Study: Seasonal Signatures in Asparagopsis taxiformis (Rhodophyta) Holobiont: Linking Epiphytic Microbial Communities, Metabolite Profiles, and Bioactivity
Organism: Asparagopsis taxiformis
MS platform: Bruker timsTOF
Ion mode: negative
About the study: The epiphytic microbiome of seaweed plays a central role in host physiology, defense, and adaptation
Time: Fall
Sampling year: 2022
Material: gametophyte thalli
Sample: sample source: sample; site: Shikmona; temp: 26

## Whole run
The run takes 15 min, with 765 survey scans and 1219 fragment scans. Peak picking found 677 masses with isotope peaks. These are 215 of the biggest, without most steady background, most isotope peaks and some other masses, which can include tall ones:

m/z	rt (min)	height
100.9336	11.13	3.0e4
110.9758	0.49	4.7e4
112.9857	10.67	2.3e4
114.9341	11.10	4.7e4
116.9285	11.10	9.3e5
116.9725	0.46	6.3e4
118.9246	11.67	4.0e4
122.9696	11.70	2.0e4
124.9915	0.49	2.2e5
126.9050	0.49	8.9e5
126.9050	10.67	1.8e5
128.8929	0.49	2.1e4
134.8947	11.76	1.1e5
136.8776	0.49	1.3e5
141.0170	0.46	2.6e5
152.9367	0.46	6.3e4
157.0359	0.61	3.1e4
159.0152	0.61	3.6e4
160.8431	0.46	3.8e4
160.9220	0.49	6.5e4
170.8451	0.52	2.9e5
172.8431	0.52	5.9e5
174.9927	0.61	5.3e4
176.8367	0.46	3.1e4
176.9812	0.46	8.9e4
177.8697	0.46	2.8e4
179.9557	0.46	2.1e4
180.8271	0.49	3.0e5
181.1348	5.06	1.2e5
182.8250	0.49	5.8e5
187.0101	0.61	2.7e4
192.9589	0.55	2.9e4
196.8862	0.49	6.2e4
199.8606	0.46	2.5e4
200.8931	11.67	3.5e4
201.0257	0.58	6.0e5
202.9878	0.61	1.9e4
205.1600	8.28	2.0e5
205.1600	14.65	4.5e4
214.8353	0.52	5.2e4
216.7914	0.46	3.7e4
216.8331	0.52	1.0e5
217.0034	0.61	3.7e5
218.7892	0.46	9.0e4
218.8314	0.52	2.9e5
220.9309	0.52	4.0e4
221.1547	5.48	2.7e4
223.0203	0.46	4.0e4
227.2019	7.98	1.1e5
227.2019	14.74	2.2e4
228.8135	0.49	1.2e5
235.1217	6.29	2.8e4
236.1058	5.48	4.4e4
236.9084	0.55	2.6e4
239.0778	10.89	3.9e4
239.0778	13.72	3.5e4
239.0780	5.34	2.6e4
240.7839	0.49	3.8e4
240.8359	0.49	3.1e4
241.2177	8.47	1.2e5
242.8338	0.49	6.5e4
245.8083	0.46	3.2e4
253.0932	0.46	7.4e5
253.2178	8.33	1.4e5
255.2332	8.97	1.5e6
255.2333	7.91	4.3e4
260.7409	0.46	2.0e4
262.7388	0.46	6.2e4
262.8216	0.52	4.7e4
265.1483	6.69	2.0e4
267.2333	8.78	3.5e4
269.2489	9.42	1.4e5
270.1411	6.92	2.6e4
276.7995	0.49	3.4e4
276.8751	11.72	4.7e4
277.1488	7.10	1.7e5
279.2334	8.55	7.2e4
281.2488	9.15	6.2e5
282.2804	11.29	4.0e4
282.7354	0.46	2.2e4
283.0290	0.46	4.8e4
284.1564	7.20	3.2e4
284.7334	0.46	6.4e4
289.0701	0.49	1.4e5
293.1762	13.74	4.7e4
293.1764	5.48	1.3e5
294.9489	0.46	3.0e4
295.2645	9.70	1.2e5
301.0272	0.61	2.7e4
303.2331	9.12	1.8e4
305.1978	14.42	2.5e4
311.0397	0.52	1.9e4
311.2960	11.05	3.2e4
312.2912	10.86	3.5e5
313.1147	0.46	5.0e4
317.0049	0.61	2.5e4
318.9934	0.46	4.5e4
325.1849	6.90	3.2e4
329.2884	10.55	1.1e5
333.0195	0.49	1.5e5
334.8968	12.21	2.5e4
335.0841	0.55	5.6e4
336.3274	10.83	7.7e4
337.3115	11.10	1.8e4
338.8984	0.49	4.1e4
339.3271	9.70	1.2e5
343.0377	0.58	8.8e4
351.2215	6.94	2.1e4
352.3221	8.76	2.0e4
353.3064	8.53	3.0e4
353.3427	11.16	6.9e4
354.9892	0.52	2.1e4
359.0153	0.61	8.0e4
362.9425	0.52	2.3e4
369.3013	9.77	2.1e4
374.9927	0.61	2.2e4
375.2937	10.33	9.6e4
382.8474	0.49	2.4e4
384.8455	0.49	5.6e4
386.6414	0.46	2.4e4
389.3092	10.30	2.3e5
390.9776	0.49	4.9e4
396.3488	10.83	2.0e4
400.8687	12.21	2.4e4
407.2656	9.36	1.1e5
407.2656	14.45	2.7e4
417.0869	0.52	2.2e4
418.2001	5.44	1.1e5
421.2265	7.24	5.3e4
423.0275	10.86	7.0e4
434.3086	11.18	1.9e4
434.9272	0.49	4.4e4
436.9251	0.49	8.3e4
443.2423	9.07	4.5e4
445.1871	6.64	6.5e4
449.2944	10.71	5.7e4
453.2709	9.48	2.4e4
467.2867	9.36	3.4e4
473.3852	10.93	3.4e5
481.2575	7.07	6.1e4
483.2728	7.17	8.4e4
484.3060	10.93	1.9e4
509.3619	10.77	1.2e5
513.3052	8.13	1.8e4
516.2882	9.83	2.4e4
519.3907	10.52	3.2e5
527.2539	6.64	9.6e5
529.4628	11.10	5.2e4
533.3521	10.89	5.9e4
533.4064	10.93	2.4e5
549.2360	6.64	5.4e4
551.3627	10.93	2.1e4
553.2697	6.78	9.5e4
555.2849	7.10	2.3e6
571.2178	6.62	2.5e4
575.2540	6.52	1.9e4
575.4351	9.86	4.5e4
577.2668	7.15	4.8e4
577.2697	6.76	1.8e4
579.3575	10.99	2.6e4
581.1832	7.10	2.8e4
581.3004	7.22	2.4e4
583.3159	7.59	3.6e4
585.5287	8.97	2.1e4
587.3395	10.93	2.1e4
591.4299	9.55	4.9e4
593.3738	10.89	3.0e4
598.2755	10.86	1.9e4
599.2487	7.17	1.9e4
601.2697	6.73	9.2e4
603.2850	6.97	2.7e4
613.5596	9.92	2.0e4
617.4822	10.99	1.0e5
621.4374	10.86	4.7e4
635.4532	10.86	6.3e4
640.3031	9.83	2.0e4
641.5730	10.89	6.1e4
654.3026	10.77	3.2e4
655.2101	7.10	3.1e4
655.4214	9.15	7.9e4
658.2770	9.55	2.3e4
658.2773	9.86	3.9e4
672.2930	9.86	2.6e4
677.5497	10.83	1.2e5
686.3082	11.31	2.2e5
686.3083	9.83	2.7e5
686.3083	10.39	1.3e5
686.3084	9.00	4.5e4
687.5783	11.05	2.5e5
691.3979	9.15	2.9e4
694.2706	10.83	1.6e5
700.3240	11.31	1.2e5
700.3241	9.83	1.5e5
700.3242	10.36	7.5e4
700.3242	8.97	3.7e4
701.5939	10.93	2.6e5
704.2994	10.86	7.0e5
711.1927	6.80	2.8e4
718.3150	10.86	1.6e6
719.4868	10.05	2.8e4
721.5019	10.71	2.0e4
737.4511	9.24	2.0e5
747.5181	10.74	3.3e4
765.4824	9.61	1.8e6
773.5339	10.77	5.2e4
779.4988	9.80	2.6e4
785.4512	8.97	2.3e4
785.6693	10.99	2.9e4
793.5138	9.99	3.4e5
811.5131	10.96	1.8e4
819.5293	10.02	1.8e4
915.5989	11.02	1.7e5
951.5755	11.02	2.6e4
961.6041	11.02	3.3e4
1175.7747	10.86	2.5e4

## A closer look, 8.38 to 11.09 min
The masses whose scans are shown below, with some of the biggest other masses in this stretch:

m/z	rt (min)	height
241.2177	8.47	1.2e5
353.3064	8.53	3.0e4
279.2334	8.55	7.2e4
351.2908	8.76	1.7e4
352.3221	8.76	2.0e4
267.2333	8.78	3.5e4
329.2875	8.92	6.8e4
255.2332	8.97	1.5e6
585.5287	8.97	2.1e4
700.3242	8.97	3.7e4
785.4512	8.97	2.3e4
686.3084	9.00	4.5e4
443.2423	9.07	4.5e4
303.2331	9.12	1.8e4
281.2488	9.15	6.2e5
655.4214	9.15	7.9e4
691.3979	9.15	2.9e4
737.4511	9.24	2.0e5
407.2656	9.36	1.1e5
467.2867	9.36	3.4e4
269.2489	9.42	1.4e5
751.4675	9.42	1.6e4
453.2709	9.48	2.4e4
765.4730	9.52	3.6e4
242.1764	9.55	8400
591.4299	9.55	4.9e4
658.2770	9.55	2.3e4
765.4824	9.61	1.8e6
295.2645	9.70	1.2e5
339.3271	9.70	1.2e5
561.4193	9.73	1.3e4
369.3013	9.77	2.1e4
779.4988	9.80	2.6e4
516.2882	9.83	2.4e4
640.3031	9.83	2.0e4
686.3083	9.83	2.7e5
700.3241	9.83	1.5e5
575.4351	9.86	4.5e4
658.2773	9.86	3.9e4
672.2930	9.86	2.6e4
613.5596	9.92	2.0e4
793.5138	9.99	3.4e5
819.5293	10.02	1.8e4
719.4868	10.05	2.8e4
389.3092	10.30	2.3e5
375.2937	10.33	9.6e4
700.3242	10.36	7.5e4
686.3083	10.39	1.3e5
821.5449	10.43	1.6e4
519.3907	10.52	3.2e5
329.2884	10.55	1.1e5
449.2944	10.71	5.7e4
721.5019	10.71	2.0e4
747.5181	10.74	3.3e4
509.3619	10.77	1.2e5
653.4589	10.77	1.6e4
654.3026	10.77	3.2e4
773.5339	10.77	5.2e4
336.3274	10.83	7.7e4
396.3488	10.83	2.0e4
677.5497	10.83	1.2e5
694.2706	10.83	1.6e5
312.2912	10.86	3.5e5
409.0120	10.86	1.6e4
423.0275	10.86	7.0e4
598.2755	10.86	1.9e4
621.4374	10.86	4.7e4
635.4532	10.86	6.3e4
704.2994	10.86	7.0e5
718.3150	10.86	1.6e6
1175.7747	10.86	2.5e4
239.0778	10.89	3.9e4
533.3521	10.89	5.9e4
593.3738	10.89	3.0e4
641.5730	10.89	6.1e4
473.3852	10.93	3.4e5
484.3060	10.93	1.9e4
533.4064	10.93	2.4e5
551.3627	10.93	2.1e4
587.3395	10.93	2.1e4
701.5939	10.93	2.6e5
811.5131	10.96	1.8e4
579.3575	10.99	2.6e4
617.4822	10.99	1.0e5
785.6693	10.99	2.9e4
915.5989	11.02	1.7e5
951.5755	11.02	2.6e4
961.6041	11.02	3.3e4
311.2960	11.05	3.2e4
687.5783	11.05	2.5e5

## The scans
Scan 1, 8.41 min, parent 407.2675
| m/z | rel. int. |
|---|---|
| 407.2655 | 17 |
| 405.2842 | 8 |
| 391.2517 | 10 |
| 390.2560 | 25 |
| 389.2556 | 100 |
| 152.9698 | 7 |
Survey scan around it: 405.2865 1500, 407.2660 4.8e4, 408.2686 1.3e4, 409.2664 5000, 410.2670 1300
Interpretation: Mass differences fit H2O to 389.2556. Ion formula probably C20H39O8-. A better scan would help confirm this.

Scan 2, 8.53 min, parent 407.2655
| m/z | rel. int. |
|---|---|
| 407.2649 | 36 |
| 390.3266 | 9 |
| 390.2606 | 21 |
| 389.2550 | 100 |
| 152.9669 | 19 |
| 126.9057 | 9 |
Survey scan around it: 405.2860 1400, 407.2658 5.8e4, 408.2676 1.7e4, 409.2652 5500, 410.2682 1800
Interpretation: Mass differences fit H2O to 389.2550. Ion formula probably C20H39O8-. A better scan would help confirm this.

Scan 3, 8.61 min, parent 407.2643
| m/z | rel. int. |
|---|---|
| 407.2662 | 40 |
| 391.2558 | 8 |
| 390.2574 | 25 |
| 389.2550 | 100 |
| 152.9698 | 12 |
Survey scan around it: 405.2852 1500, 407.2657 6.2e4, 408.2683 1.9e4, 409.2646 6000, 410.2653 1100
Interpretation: Ion formula probably C24H39O3S-. A better scan would help confirm this.

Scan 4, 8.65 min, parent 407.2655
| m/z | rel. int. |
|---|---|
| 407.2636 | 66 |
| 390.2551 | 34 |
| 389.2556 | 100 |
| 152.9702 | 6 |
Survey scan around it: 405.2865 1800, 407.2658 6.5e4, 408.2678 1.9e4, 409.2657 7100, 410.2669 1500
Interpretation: Mass differences fit H2O to 389.2556. Ion formula probably C20H39O8-. A better scan would help confirm this.

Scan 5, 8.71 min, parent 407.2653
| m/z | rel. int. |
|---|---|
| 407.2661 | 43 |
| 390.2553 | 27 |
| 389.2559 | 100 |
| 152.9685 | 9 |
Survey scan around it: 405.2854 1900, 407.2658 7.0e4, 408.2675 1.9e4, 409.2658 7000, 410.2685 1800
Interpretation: Ion formula probably C20H39O8-. A better scan would help confirm this.

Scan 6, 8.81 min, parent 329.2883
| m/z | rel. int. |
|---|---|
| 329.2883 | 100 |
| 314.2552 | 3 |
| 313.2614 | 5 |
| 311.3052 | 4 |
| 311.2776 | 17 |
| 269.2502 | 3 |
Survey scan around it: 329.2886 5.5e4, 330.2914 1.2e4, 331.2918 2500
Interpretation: Mass differences fit H2O to 311.2776. Ion formula probably C20H41OS-. A better scan would help confirm this.

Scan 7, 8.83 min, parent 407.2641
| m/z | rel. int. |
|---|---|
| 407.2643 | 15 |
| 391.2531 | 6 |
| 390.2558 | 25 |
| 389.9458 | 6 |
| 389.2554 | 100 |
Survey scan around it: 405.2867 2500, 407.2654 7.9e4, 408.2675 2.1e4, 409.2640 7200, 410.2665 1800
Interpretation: Ion formula probably C20H39O8-. A better scan would help confirm this.

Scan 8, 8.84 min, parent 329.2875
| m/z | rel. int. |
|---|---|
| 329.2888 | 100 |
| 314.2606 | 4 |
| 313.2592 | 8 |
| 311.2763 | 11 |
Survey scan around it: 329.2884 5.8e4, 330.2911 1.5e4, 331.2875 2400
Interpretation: Mass differences fit H2O to 311.2763. Ion formula probably C20H41OS-. A better scan would help confirm this.

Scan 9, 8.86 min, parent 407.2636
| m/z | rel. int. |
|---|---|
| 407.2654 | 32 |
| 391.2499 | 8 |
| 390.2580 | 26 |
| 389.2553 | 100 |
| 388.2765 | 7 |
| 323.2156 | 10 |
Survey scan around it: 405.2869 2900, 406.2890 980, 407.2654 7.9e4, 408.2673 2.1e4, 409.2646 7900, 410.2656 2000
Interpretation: Ion formula probably C20H39O8-. A better scan would help confirm this.

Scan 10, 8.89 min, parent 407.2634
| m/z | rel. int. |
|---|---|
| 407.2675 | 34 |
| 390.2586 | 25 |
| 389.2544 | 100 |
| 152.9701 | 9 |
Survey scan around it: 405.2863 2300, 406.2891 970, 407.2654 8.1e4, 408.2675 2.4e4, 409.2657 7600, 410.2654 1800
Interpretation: Ion formula probably C20H39O8-. A better scan would help confirm this.

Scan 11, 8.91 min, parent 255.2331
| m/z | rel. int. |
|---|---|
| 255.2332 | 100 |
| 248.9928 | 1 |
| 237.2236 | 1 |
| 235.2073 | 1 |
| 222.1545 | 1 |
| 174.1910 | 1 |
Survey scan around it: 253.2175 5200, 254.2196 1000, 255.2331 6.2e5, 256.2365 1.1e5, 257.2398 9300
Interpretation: Mass differences fit H2O to 237.2236. Ion C16H31O2-, likely [M-H]- of C16H32O2; structure open.

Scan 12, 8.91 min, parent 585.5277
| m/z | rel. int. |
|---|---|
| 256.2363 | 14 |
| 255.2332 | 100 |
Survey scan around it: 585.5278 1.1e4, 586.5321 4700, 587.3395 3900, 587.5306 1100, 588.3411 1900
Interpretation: Ranked ion formulas (unconfirmed): C39H69O3-, score 0.25.

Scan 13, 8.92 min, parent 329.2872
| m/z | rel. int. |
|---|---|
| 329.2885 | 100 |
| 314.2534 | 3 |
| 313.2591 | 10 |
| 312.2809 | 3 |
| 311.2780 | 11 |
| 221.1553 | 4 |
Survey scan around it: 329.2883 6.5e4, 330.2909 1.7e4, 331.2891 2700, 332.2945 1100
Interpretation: Ion formula probably C20H41OS-. A better scan would help confirm this.

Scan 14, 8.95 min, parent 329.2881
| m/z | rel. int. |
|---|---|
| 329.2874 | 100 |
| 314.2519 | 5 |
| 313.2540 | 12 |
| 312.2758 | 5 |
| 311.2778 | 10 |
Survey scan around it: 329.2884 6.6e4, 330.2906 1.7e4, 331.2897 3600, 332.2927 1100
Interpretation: Mass differences fit H2O to 311.2778. Ion formula probably C20H41OS-. A better scan would help confirm this.

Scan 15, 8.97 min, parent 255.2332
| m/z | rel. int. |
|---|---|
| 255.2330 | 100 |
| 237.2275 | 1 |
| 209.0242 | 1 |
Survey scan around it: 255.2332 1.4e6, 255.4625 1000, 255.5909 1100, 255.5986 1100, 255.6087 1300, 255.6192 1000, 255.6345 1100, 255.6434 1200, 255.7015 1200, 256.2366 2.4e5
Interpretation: Ion formula C16H31O2-; adduct and structure open. A better scan would help confirm this.

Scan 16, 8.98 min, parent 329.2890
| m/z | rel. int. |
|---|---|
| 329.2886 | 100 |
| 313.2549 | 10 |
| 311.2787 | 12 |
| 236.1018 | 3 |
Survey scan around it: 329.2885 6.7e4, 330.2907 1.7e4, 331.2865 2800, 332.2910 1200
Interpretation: Mass differences fit H2O to 311.2787. Ion formula probably C20H41OS-. A better scan would help confirm this.

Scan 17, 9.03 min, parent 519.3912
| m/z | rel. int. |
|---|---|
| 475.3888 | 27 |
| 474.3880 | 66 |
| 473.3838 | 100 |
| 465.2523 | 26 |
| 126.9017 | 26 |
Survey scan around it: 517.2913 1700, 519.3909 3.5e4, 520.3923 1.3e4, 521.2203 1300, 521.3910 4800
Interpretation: Ion formula C28H55O8-; adduct and structure open. A better scan would help confirm this.

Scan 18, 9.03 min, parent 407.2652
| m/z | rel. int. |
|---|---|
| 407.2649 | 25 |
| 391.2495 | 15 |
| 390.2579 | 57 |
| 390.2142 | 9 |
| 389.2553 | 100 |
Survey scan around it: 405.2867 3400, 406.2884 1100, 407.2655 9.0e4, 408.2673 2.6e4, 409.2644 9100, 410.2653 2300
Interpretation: Mass differences fit H2O to 389.2553. Ion formula C20H39O8-; adduct and structure open. A better scan would help confirm this.

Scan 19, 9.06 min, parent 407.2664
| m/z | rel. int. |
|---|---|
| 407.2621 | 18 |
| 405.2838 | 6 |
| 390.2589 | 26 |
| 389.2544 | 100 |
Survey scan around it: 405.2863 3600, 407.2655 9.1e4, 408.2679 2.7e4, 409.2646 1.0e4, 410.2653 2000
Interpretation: Ion formula C20H39O8-; adduct and structure open. A better scan would help confirm this.

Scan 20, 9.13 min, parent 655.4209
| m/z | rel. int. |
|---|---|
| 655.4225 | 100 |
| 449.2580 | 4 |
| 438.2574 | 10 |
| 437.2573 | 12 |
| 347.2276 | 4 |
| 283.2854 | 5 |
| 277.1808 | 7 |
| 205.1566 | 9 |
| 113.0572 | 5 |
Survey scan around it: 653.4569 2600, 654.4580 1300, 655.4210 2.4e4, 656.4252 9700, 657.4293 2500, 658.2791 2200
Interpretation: Ion formula probably C39H59O8-. A better scan would help confirm this.

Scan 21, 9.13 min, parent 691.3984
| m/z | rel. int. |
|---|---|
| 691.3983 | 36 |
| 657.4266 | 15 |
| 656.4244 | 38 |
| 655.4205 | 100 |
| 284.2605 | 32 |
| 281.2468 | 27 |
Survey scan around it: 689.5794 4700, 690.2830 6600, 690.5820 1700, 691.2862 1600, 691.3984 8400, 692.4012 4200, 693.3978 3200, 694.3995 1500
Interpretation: Mass differences fit HCl to 655.4205. Ion formula probably C39H60ClO8-. Another ion of the same compound would help confirm this.

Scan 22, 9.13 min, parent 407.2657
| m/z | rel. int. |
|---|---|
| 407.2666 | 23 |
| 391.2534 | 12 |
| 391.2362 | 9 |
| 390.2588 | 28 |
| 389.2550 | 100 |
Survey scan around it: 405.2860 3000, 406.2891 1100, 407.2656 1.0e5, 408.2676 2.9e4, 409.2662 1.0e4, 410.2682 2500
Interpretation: Mass differences fit H2O to 389.2550. Ion formula C20H39O8-; adduct and structure open. A better scan would help confirm this.

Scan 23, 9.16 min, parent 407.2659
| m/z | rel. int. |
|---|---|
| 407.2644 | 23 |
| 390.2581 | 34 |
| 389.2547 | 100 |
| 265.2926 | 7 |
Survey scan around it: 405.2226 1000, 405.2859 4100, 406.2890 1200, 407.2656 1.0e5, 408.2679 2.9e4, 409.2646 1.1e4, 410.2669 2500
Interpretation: Mass differences fit H2O to 389.2547. Ion formula C20H39O8-; adduct and structure open. A better scan would help confirm this.

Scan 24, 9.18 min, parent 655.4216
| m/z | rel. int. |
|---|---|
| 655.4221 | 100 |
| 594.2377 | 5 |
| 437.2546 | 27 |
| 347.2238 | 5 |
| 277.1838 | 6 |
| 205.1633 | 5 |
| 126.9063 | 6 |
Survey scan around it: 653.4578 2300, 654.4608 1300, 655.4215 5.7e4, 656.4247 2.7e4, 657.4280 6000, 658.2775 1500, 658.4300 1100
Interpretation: Ion C39H59O8-, likely [M-H]- of C39H60O8; structure open. Likely class: Benzene and substituted derivatives. A better scan would help confirm this.
Chance of each structure for C39H60O8 [M-H]-:
  CC(C)(C)c1cc(CCC(=O)OCC(CO)(CO)COC(=O)CCc2cc(C(C)(C)C)c(O)c(C(C)(C)C)c2)cc(C(C)(C)C)c1O, p=0.32
  CC(C)(C)c1cc(CCC(=O)OCOCCCOCOC(=O)CCc2cc(C(C)(C)C)c(O)c(C(C)(C)C)c2)cc(C(C)(C)C)c1O, p=0.04
  CC(COCOC(=O)CCc1cc(C(C)(C)C)c(O)c(C(C)(C)C)c1)OCOC(=O)CCc1cc(C(C)(C)C)c(O)c(C(C)(C)C)c1, p=0.03
  CC(C)(C)c1cc(CCC(=O)OCC(C)(COC(=O)CCc2cc(C(C)(C)C)c(O)c(C(C)(C)C)c2)C(O)O)cc(C(C)(C)C)c1O, p=0.03
  not listed, p=0.58

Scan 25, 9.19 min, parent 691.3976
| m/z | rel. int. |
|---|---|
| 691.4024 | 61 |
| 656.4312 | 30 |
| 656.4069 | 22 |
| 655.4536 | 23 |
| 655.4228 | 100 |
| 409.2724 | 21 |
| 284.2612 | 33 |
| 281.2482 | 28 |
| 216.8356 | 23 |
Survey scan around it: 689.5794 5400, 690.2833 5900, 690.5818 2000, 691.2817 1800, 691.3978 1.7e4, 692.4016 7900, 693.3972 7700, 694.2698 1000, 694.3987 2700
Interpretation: Elutes with scan 24, and together they fit one molecule, C39H60O8, as [M-H]- there and [M+Cl]- here. Tentatively CC(C)(C)c1cc(CCC(=O)OCC(CO)(CO)COC(=O)CCc2cc(C(C)(C)C)c(O)c(C(C)(C)C)c2)cc(C(C)(C)C)c1O (C39H60O8, [M+Cl]-). Another ion of the same compound would help confirm this.

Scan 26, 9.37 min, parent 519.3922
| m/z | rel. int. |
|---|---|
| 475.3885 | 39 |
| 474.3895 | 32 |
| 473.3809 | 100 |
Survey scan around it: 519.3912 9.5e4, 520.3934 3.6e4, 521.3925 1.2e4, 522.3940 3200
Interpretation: Ion formula probably C28H55O8-. A better scan would help confirm this.

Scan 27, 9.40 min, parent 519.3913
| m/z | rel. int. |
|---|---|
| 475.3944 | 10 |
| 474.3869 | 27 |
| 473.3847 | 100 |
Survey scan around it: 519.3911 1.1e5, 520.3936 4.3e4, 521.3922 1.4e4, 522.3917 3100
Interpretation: Mass differences fit CH2O2 to 473.3847. Ion formula probably C28H55O8-.

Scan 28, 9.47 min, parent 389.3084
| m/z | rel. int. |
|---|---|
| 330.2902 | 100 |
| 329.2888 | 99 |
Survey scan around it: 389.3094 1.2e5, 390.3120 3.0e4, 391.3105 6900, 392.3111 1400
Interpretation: Ion formula C25H41O3-; adduct and structure open. A better scan would help confirm this.

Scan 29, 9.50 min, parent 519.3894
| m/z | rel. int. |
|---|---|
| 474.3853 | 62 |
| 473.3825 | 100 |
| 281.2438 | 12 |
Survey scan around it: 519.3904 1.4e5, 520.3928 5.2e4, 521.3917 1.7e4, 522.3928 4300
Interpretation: Mass differences fit CH2O2 to 473.3825. Ion formula C28H55O8-; adduct and structure open. A better scan would help confirm this.

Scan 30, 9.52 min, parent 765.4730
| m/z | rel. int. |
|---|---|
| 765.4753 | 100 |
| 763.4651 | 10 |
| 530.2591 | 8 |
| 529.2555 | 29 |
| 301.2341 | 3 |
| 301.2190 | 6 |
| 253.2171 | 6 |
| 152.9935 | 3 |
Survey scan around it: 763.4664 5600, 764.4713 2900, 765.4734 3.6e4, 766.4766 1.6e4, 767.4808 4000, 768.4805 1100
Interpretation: Ion formula probably C42H70O10P-.

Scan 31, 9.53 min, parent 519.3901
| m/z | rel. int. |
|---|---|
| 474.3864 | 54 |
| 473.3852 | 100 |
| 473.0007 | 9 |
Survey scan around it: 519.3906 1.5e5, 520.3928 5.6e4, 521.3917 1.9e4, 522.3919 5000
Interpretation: Mass differences fit CH2O2 to 473.3852. Ion formula probably C28H55O8-.

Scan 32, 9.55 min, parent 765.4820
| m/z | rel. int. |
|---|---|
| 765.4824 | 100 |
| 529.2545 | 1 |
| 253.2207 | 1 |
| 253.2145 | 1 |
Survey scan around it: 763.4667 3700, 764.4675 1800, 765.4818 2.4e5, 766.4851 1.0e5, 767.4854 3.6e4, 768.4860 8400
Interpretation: Ion formula C39H73O12S-; adduct and structure open. A better scan would help confirm this.

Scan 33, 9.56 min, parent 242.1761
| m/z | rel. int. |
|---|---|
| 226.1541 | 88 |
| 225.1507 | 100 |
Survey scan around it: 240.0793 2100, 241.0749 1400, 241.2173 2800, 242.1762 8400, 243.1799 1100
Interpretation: Mass differences fit NH3 to 225.1507. Ion C13H24NO3-, likely [M-H]- of C13H25NO3; structure open. Likely class: Fatty Acyls. A better scan would help confirm this.
Chance of each structure for C13H25NO3 [M-H]-:
  13-amino-13-oxotridecanoic acid, NC(=O)CCCCCCCCCCCC(=O)O (in silico), p=0.13
  2-amino-4-oxotridecanoic acid, CCCCCCCCCC(=O)CC(N)C(=O)O, p=0.03
  not listed, p=0.84

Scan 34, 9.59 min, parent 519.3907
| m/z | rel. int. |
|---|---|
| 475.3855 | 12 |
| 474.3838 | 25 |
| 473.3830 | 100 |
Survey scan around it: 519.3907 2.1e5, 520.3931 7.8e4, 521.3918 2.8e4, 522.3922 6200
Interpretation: Ion formula probably C28H55O8-.

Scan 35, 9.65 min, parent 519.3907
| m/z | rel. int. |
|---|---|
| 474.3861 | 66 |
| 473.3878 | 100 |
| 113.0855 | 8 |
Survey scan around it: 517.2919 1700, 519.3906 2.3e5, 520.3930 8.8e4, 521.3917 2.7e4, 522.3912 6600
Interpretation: Ion formula C28H55O8-; adduct and structure open. A better scan would help confirm this.

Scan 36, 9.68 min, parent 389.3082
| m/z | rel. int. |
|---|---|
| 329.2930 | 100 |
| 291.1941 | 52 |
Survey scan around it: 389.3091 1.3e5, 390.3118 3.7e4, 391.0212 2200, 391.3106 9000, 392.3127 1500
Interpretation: Ion formula C25H41O3-; adduct and structure open. A better scan would help confirm this. Some main peaks are unassigned, so the spectrum may be mixed.

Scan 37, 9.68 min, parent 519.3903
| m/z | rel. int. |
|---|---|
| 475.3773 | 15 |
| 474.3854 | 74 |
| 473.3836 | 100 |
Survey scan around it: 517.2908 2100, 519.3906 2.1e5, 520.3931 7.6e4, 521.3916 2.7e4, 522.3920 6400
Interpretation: Mass differences fit CH2O2 to 473.3836. Ion formula C28H55O8-; adduct and structure open. A better scan would help confirm this.

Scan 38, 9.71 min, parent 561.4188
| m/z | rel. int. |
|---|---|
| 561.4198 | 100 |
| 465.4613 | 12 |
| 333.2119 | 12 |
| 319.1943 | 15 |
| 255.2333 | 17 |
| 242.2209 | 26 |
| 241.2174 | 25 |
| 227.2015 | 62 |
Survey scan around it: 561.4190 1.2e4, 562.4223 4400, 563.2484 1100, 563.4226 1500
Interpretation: Fragments: 333.2119 C17H33O4S-, 319.1943 C16H31O4S-, 255.2333 C16H31O2-, 241.2174 C15H29O2-, 227.2015 C14H27O2-. Ion formula probably C31H61O6S-.

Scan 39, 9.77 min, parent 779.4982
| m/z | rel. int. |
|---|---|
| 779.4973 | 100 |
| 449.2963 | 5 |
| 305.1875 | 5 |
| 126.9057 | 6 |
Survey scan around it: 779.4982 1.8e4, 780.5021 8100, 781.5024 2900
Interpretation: Ion formula probably C40H75O12S-. A better scan would help confirm this.

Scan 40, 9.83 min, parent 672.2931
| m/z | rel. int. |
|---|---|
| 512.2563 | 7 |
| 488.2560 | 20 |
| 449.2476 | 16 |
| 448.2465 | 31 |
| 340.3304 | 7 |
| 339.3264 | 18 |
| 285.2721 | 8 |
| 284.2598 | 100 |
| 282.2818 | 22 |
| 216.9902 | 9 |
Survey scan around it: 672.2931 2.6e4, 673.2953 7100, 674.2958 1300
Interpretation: Ranked ion formulas (unconfirmed): C28H52NO13P2-, score 0.82. If right, neutral C28H53NO13P2, [M-H]-. Assuming C28H52NO13P2-: assigned ions: 512.2563 C22H44NO8P2-, 448.2465 C21H39NO7P-, 339.3264 C22H43O2-, 284.2598 C17H34NO2-, 216.9902 C7H6O6P-.

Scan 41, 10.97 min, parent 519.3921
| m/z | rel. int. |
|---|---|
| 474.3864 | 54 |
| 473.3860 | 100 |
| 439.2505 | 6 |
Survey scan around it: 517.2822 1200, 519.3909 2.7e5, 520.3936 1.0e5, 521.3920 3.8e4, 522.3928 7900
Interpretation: Mass differences fit CH2O2 to 473.3860. Ion formula probably C28H55O8-.

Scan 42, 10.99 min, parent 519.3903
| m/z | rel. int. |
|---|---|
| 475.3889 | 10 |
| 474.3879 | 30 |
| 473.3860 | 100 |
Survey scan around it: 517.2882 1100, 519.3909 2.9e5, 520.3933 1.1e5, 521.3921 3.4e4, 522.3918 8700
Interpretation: Mass differences fit CH2O2 to 473.3860. Ion formula probably C28H55O8-.

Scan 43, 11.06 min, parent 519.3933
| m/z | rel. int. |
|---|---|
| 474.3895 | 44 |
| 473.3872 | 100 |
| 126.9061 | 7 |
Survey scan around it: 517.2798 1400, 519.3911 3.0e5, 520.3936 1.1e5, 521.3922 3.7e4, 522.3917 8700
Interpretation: Mass differences fit CH2O2 to 473.3872. Ion formula probably C28H55O8-.

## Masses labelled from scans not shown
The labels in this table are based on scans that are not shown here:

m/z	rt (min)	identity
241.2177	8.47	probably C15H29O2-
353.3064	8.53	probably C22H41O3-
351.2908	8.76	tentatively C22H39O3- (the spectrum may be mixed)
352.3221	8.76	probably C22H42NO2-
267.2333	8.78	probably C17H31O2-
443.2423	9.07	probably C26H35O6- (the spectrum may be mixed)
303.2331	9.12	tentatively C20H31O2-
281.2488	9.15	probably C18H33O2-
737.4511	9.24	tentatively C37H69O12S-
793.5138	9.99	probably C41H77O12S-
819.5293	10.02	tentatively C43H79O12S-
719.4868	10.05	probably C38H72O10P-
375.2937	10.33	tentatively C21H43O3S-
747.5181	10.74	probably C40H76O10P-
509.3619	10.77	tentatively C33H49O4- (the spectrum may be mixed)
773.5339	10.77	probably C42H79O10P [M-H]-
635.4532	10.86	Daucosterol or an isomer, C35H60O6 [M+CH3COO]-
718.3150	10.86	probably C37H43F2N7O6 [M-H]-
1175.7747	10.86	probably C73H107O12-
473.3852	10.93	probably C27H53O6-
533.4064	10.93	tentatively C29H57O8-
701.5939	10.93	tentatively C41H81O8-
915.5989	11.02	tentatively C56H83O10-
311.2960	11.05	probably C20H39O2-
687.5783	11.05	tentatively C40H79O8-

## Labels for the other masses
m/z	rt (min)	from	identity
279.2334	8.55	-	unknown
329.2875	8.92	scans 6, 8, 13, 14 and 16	tentatively C20H41OS-
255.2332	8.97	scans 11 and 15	probably C16H32O2 [M-H]-
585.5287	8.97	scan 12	unknown
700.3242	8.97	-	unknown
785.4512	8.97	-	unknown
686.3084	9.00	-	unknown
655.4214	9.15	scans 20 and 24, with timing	probably [M-H]- of the molecule that gives 691.3979 (C39H60O8), usually a lab contaminant
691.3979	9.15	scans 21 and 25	tentatively CC(C)(C)c1cc(CCC(=O)OCC(CO)(CO)COC(=O)CCc2cc(C(C)(C)C)c(O)c(C(C)(C)C)c2)cc(C(C)(C)C)c1O, C39H60O8 [M+Cl]-, usually a lab contaminant
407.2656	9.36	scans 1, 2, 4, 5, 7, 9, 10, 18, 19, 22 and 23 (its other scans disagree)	tentatively C20H39O8-
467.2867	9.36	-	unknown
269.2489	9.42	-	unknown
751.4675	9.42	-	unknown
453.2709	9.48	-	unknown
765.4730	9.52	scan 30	tentatively C42H70O10P-
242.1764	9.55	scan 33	probably C13H25NO3 [M-H]-
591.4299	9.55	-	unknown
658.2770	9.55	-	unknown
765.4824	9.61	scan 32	probably C39H73O12S-
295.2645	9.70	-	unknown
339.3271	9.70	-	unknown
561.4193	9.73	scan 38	tentatively C31H61O6S-
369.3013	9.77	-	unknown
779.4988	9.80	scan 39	tentatively C40H75O12S-
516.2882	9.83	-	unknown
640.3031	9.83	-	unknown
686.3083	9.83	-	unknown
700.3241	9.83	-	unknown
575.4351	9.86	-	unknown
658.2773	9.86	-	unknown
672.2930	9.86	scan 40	unknown
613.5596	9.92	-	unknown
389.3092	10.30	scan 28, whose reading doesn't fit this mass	unknown
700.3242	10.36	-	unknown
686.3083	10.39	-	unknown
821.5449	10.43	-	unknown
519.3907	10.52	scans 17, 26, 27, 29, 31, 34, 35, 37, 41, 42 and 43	probably C28H55O8-
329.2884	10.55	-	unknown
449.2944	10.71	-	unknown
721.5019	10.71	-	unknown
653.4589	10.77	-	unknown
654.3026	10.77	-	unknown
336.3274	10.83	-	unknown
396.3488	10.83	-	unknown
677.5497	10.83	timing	probably [M+Cl]- of the molecule that gives 701.5939 (tentatively C39H78O6)
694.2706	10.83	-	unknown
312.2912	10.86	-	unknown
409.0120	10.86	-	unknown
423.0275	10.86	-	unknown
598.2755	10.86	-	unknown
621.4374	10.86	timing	probably [M+HCOO]- of the molecule that gives 635.4532 (Daucosterol or an isomer)
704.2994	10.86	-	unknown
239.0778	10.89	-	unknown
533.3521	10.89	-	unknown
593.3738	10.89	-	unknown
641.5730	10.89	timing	probably [M-H]- of the molecule that gives 701.5939 (tentatively C39H78O6)
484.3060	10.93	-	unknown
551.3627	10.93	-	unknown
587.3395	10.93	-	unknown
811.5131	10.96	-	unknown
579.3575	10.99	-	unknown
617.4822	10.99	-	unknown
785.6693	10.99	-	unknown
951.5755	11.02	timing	probably [M+Cl]- of the molecule that gives 915.5989 (tentatively C56H84O10)
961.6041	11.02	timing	probably [M+HCOO]- of the molecule that gives 915.5989 (tentatively C56H84O10)

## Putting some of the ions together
- At 9.15 min, 2 masses probably come from one molecule, tentatively CC(C)(C)c1cc(CCC(=O)OCC(CO)(CO)COC(=O)CCc2cc(C(C)(C)C)c(O)c(C(C)(C)C)c2)cc(C(C)(C)C)c1O (C39H60O8), usually a lab contaminant: 691.3979 [M+Cl]- and 655.4214 [M-H]-.
- At 10.86 min, 2 masses probably come from one molecule, Daucosterol or an isomer (C35H60O6): 635.4532 [M+CH3COO]- and 621.4374 [M+HCOO]-.
- At 10.93 min, 3 masses probably come from one molecule, C39H78O6: 701.5939 [M+CH3COO]-, 641.5730 [M-H]- and 677.5497 [M+Cl]-.
- At 11.02 min, 3 masses probably come from one molecule, C56H84O10: 915.5989 [M-H]-, 961.6041 [M+HCOO]- and 951.5755 [M+Cl]-.